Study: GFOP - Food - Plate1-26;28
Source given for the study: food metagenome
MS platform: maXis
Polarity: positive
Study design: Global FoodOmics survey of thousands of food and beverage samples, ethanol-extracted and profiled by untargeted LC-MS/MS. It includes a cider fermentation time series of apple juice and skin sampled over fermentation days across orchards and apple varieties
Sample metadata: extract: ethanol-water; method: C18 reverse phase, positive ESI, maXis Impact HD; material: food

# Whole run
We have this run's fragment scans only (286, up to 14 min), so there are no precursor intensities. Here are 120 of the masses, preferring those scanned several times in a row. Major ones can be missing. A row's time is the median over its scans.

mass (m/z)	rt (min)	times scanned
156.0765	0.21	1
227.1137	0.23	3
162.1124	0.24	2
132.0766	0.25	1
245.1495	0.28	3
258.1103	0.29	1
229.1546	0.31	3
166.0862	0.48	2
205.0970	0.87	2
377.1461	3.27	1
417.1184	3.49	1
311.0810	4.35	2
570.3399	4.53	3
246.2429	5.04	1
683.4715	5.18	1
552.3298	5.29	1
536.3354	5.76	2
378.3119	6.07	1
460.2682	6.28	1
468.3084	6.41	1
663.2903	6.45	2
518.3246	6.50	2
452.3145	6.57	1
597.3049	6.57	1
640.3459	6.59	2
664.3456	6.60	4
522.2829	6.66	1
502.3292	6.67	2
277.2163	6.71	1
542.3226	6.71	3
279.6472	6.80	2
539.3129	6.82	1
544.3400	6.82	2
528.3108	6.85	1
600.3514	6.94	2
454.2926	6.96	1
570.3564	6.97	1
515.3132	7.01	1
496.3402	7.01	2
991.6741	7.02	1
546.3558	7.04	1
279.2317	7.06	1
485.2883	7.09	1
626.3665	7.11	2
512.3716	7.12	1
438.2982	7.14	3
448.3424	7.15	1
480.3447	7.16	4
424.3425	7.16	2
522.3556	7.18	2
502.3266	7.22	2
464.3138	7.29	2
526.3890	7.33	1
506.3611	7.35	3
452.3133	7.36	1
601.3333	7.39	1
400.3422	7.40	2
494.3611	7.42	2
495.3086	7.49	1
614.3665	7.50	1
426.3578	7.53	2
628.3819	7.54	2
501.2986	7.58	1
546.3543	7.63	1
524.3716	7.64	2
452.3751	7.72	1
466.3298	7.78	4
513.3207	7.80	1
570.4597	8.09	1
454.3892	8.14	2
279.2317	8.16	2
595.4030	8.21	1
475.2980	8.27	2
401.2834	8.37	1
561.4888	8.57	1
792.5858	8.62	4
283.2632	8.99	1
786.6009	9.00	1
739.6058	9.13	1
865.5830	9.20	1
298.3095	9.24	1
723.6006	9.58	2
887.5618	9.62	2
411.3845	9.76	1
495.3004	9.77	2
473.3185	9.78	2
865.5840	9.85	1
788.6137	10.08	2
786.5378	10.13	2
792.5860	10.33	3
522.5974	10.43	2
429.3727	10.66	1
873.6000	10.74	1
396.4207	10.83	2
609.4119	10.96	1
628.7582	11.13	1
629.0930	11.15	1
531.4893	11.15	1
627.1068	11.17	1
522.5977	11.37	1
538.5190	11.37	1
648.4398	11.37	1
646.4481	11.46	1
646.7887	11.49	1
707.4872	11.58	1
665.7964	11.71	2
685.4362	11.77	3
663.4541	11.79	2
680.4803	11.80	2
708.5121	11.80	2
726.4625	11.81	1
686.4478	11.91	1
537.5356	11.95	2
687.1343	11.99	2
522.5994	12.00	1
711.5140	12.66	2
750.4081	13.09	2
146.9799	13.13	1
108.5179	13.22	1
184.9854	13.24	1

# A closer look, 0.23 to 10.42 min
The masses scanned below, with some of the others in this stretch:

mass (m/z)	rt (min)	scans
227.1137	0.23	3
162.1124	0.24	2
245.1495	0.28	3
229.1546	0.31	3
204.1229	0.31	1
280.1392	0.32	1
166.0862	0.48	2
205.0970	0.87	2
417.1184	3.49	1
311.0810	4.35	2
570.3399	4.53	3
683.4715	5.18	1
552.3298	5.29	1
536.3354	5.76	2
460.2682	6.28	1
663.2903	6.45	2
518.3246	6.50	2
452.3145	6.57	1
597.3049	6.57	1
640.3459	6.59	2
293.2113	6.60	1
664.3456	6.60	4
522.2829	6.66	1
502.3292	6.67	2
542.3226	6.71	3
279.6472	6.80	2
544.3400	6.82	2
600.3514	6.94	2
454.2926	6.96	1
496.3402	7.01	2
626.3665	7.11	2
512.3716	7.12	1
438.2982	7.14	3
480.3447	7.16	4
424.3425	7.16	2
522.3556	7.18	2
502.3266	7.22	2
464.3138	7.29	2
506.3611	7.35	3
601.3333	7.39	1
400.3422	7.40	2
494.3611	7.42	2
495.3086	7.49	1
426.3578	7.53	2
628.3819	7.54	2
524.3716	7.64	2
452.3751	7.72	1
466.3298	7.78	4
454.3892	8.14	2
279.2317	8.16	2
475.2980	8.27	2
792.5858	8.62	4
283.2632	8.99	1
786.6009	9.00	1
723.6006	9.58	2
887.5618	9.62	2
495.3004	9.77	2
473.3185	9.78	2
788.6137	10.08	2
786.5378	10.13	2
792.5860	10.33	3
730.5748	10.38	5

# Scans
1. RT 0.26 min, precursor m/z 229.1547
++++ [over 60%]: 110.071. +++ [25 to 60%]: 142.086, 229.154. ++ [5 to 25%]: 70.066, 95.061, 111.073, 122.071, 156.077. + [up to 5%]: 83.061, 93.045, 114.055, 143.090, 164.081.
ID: The ion is C11H21N2O3+.

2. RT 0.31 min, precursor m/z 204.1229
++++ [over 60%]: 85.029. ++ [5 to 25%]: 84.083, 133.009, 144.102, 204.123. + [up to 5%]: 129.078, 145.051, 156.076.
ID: The ion is C9H18NO4+. This scan alone may not settle the call. Estimated probability 0.98.
Peak formulas, by exact mass:
  85.029 = C4H5O2+
  144.102 = C7H14NO2+ (C2H4O2 lost)
  204.123 = C9H18NO4+ (precursor)

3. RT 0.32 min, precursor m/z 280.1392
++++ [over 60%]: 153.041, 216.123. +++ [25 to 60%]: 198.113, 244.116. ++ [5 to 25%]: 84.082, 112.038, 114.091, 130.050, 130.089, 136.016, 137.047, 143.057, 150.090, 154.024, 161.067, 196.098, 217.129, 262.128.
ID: Best ion formula, uncertain: C11H22NO7+. Estimated probability 0.70. Likely class: Carboxylic acids and derivatives.
Peak formulas, by exact mass:
  84.082 = C5H10N+
  114.091 = C6H12NO+
  130.050 = C5H8NO3+
  196.098 = C10H14NO3+
  198.113 = C10H16NO3+
  216.123 = C10H18NO4+ (CH2O2 + H2O lost)
  262.128 = C11H20NO6+ (H2O lost)
Ranked candidates for C11H21NO7 [M+H]+:
  CC(C)C(NCC(=O)C(O)C(O)C(O)CO)C(=O)O, p=0.09
  N-(1-Deoxy-1-fructosyl)valine, CC(C)C(NCC1(O)OC(CO)C(O)C1O)C(=O)O, p=0.08
  CC(C)C(NC(C=O)C(O)C(O)C(O)CO)C(=O)O, p=0.06
  none of these, p=0.77

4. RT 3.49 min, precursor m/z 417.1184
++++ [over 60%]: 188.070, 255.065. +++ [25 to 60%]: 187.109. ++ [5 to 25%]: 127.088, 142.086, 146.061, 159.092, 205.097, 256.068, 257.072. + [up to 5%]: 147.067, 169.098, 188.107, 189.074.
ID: Best ion formula, uncertain: C21H21O9+. Another ion of the same compound would help confirm this. Much of the strong signal is not assigned to this ion.

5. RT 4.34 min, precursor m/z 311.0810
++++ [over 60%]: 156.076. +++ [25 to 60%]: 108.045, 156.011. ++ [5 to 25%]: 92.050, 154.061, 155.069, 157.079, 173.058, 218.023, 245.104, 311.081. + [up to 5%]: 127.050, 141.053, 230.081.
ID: [M+H]+ of C12H14N4O4S, probably Sulfadimethoxine, COc1cc(NS(=O)(=O)c2ccc(N)cc2)nc(OC)n1. Estimated probability 0.79.
Peak formulas, by exact mass:
  92.050 = C6H6N+ (*c1ccc(N)cc1)
  108.045 = C6H6NO+
  127.050 = C5H7N2O2+
  154.061 = C6H8N3O2+ (*Nc1cc(OC)nc(OC)n1)
  156.011 = C6H6NO2S+ (*S(=O)(=O)c1ccc(N)cc1)
  156.076 = C6H10N3O2+ (*Nc1cc(OC)nc(OC)n1)
  218.023 = C6H8N3O4S+ (*S(=O)(=O)Nc1cc(OC)nc(OC)n1)
  245.104 = C12H13N4O2+ (H2O2S lost)
  311.081 = C12H15N4O4S+ (precursor)
Ranked candidates for C12H14N4O4S [M+H]+:
  Sulfadimethoxine, COc1cc(NS(=O)(=O)c2ccc(N)cc2)nc(OC)n1, p=0.79
  sulphamoprine, COc1cc(OC)nc(NS(=O)(=O)c2ccc(N)cc2)n1, p=0.09
  Sulfadoxine, COc1ncnc(NS(=O)(=O)c2ccc(N)cc2)c1OC, p=0.05
  none of these, p=0.07

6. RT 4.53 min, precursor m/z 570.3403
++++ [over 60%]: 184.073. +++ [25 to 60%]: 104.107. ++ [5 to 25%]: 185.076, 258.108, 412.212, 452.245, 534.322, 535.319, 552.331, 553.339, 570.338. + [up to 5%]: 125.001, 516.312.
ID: Tentatively the lipid LPC 18:1;O3 (C26H52NO10P, [M+H]+). Estimated probability 0.91.
Peak formulas, by exact mass:
  104.107 = C5H14NO+
  125.001 = C2H6O4P+
  184.073 = C5H15NO4P+
  412.212 = C17H35NO8P+
  534.322 = C26H49NO8P+ (2 H2O lost)
  552.331 = C26H51NO9P+ (H2O lost)
  570.338 = C26H53NO10P+ (precursor)

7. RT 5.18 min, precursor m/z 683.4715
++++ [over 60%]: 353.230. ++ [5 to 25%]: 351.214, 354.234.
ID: Best ion formula, uncertain: C36H68NaO10+. Estimated probability 0.52.
Peak formulas, by exact mass:
  351.214 = C18H32NaO5+
  353.230 = C18H34NaO5+

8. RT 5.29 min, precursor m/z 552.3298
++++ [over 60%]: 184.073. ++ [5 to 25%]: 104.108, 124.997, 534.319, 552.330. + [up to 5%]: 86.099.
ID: Tentatively the lipid LPC 18:2;O2 (C26H50NO9P, [M+H]+). Estimated probability 0.91.
Peak formulas, by exact mass:
  104.108 = C5H14NO+
  184.073 = C5H15NO4P+
  534.319 = C26H49NO8P+ (H2O lost)
  552.330 = C26H51NO9P+ (precursor)

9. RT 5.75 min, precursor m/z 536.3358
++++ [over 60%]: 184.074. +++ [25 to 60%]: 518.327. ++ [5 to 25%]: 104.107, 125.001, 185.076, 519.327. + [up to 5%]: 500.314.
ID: Ion C26H51NO8P+, likely [M+H]+ of C26H50NO8P; structure open. Estimated probability 0.81. Likely class: Glycerophospholipids.
Peak formulas, by exact mass:
  104.107 = C5H14NO+
  125.001 = C2H6O4P+
  184.074 = C5H15NO4P+
  500.314 = C26H47NO6P+ (2 H2O lost)
  518.327 = C26H49NO7P+ (H2O lost)

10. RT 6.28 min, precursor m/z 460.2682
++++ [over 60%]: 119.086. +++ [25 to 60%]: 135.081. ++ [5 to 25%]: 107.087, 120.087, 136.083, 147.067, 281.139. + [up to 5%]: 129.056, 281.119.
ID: Best ion formula, uncertain: C26H38NO6+. This scan alone may not settle the call. Estimated probability 0.69.
Peak formulas, by exact mass:
  107.087 = C8H11+
  119.086 = C9H11+
  129.056 = C6H9O3+
  135.081 = C9H11O+
  281.139 = C15H21O5+

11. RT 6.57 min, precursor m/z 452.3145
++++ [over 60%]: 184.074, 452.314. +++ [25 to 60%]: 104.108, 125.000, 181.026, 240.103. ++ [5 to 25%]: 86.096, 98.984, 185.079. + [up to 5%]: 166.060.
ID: Tentatively the lipid LPC O-14:1 (C22H46NO6P, [M+H]+). Estimated probability 0.60.
Peak formulas, by exact mass:
  86.096 = C5H12N+
  98.984 = H4O4P+
  104.108 = C5H14NO+
  125.000 = C2H6O4P+
  181.026 = C5H10O5P+
  184.074 = C5H15NO4P+
  452.314 = C22H47NO6P+ (precursor)

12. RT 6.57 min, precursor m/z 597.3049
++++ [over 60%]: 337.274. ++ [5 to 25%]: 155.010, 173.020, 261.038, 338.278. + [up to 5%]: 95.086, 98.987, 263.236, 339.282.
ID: Tentatively the lipid LPI 18:2 (C27H49O12P, [M+H]+). Estimated probability 0.67.
Peak formulas, by exact mass:
  155.010 = C3H8O5P+
  261.038 = C6H14O9P+
  337.274 = C21H37O3+

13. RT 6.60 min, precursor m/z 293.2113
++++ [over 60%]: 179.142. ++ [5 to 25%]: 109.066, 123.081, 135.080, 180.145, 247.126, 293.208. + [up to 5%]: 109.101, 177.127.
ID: The ion is C18H29O3+. This scan alone may not settle the call.

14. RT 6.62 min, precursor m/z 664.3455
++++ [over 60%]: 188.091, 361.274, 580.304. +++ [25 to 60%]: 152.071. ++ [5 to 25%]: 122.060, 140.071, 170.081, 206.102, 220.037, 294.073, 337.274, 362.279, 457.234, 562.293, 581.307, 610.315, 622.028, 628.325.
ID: Ion C31H55NO12P+, likely [M+H]+ of C31H54NO12P; structure open. Estimated probability 0.81.
Peak formulas, by exact mass:
  122.060 = C7H8NO+
  140.071 = C7H10NO2+
  152.071 = C8H10NO2+
  170.081 = C8H12NO3+
  188.091 = C8H14NO4+
  206.102 = C8H16NO5+
  220.037 = C7H11NO5P+
  294.073 = C10H17NO7P+
  337.274 = C21H37O3+
  361.274 = C23H37O3+
  457.234 = C23H38O7P+
  562.293 = C30H45NO7P+
  580.304 = C30H47NO8P+
  610.315 = C31H49NO9P+ (3 H2O lost)
  628.325 = C31H51NO10P+ (2 H2O lost)
Ranked candidates for C31H54NO12P [M+H]+:
  CCCCCC=CCC=CCC=CCC=CCCCC(=O)OC(CO)COP(=O)(O)OCCNCC1(O)OCC(O)C(O)C1O (in silico), p=0.13
  CCCCCC=CCC=CCC=CCC=CCCCC(=O)OCC(O)COP(=O)(O)OCCNCC1(O)OCC(O)C(O)C1O (in silico), p=0.06
  none of these, p=0.81

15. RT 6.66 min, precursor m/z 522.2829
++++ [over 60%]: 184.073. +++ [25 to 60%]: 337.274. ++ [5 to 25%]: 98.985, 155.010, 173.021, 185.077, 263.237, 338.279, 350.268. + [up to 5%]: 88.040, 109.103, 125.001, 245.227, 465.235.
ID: Tentatively the lipid LPS 18:2 (C24H44NO9P, [M+H]+). Estimated probability 0.66.
Peak formulas, by exact mass:
  88.040 = C3H6NO2+
  98.985 = H4O4P+
  125.001 = C2H6O4P+
  155.010 = C3H8O5P+
  173.021 = C3H10O6P+
  184.073 = C5H15NO4P+
  263.237 = C18H31O+
  337.274 = C21H37O3+
  350.268 = C21H36NO3+

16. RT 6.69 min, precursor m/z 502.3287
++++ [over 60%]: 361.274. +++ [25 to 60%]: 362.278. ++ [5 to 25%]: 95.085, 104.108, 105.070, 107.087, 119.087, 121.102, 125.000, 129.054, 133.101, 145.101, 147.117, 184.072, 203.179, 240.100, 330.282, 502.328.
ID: Tentatively the lipid LPC O-18:4 (C26H48NO6P, [M+H]+). This scan alone may not settle the call. Estimated probability 0.61.
Peak formulas, by exact mass:
  95.085 = C7H11+
  104.108 = C5H14NO+
  105.070 = C8H9+
  121.102 = C9H13+
  125.000 = C2H6O4P+
  129.054 = C6H9O3+
  133.101 = C10H13+
  145.101 = C11H13+
  147.117 = C11H15+
  203.179 = C15H23+
  240.100 = C8H19NO5P+
  361.274 = C23H37O3+
  502.328 = C26H49NO6P+ (precursor)

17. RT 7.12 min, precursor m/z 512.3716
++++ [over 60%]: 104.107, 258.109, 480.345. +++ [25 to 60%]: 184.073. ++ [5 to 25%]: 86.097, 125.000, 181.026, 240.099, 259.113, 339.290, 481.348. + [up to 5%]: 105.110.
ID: Ion C25H55NO7P+, likely [M+H]+ of C25H54NO7P; structure open. Estimated probability 0.99. Likely class: Glycerophospholipids.
Peak formulas, by exact mass:
  86.097 = C5H12N+
  104.107 = C5H14NO+
  125.000 = C2H6O4P+
  181.026 = C5H10O5P+
  184.073 = C5H15NO4P+
  240.099 = C8H19NO5P+
  480.345 = C24H51NO6P+ (CH4O lost)
Ranked candidates for C25H54NO7P [M+H]+:
  1-O-(2-methoxyhexadecyl)-glycerol-3-phosphocholine, CCCCCCCCCCCCCCC(COCC(O)COP(=O)([O-])OCC[N+](C)(C)C)OC, p=0.23
  CCCCCCCCCCCCCCCC(OC)OCC(O)COP(=O)([O-])OCC[N+](C)(C)C (in silico), p=0.13
  none of these, p=0.64

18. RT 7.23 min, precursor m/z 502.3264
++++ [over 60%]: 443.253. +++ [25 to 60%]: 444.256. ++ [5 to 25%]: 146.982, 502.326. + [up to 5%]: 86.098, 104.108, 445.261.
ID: Ion C24H50NNaO6P+, likely [M+Na]+ of C24H50NO6P; structure open. Estimated probability 0.99.
Peak formulas, by exact mass:
  146.982 = C2H5NaO4P+
  443.253 = C21H41NaO6P+ (C3H9N lost)
  502.326 = C24H50NNaO6P+ (precursor)

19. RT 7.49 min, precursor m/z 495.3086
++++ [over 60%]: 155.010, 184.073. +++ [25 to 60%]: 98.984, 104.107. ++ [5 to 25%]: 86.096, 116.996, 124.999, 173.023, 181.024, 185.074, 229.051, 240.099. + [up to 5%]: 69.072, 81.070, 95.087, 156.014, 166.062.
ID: Fragments with one fitting formula: 104.107 C5H14NO+, 86.096 C5H12N+. Often a marker: 104.107 (choline); isomers are possible. No formula scored well. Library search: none.

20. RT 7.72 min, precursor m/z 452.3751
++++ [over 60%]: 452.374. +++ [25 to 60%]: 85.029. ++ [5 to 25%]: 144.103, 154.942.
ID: The ion is C27H50NO4+. This scan alone may not settle the call. Estimated probability 0.96.
Peak formulas, by exact mass:
  85.029 = C4H5O2+
  452.374 = C27H50NO4+ (precursor)

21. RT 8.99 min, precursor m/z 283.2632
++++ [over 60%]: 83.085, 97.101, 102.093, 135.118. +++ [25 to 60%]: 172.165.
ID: Ion C18H35O2+, likely [M+H]+ of C18H34O2; structure open. Much of the strong signal is not assigned to this ion.

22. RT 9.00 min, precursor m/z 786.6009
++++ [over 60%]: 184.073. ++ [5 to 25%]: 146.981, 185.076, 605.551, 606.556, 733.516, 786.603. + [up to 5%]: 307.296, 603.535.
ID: The ion is C44H85NO8P+. Estimated probability 0.98. Likely class: Glycerophospholipids. This scan alone may not settle the call.
Peak formulas, by exact mass:
  184.073 = C5H15NO4P+
  605.551 = C39H73O4+
  786.603 = C44H85NO8P+ (precursor)

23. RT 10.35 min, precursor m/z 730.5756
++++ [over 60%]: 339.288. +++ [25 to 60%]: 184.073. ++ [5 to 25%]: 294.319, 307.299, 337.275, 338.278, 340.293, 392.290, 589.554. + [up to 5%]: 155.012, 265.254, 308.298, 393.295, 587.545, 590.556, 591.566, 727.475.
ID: The ion is C41H81NO7P+. This scan alone may not settle the call.

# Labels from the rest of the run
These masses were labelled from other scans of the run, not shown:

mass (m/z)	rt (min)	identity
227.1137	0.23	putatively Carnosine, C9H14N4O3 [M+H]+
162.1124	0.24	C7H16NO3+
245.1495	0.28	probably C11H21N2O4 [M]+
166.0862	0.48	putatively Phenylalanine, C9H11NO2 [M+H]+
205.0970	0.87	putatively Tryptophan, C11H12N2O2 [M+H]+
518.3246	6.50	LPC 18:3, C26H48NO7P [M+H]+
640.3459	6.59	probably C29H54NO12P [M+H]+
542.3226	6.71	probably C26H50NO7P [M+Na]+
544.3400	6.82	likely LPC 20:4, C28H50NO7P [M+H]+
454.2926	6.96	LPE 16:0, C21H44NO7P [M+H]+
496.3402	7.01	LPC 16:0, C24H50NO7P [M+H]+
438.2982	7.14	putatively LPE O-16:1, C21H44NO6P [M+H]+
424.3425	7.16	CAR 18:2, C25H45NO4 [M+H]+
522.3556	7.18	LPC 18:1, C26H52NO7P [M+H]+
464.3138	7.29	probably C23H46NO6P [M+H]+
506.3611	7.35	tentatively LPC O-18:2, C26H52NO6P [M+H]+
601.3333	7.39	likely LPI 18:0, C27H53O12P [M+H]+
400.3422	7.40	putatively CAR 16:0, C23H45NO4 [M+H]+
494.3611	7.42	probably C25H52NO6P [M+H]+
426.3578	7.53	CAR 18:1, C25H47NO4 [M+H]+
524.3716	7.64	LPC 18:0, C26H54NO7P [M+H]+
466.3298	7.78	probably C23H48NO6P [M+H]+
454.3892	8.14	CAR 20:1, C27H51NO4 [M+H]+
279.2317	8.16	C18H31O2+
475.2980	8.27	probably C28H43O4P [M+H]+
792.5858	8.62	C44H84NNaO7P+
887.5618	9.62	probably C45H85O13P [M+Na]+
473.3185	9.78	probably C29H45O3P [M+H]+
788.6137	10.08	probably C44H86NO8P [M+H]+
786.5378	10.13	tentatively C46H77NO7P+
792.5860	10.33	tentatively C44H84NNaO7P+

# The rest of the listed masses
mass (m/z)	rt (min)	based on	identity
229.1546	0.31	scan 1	probably C11H21N2O3+
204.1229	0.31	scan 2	probably C9H18NO4+
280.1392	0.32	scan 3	tentatively C11H22NO7+
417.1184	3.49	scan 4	tentatively C21H21O9+ (the spectrum may be mixed)
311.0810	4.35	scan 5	likely Sulfadimethoxine, C12H14N4O4S [M+H]+, often an added standard
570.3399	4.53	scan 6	tentatively LPC 18:1;O3, C26H52NO10P [M+H]+
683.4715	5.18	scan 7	tentatively C36H68NaO10+
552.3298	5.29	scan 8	tentatively LPC 18:2;O2, C26H50NO9P [M+H]+
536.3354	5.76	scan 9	probably C26H50NO8P [M+H]+
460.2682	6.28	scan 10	tentatively C26H38NO6+
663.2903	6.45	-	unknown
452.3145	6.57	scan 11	tentatively LPC O-14:1, C22H46NO6P [M+H]+
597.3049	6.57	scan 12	tentatively LPI 18:2, C27H49O12P [M+H]+
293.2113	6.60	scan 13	probably C18H29O3+
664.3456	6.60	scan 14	probably C31H54NO12P [M+H]+
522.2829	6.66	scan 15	tentatively LPS 18:2, C24H44NO9P [M+H]+
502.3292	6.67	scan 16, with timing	tentatively LPC O-18:4, C26H48NO6P [M+H]+, though it may just be [M+H-H2O]+ of the molecule that gives 542.3226 (C26H50NO7P)
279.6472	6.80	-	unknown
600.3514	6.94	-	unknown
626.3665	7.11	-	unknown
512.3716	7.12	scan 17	probably C25H54NO7P [M+H]+
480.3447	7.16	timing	probably [M+H]+ of the molecule that gives 502.3266 (C24H50NO6P)
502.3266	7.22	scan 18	probably C24H50NO6P [M+Na]+
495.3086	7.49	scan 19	unknown
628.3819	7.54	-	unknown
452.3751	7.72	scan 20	probably C27H50NO4+
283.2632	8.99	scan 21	probably C18H34O2 [M+H]+ (the spectrum may be mixed)
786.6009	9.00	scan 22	probably C44H85NO8P+
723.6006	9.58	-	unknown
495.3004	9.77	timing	probably [M+Na]+ of the molecule that gives 473.3185 (C29H45O3P)
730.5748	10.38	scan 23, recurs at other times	probably C41H81NO7P+ (perhaps background, or a peak's tail)

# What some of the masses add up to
- At 7.22 min, 2 masses probably come from one molecule, C24H50NO6P: 502.3266 [M+Na]+ and 480.3447 [M+H]+.
- At 9.78 min, 2 masses probably come from one molecule, C29H45O3P: 473.3185 [M+H]+ and 495.3004 [M+Na]+.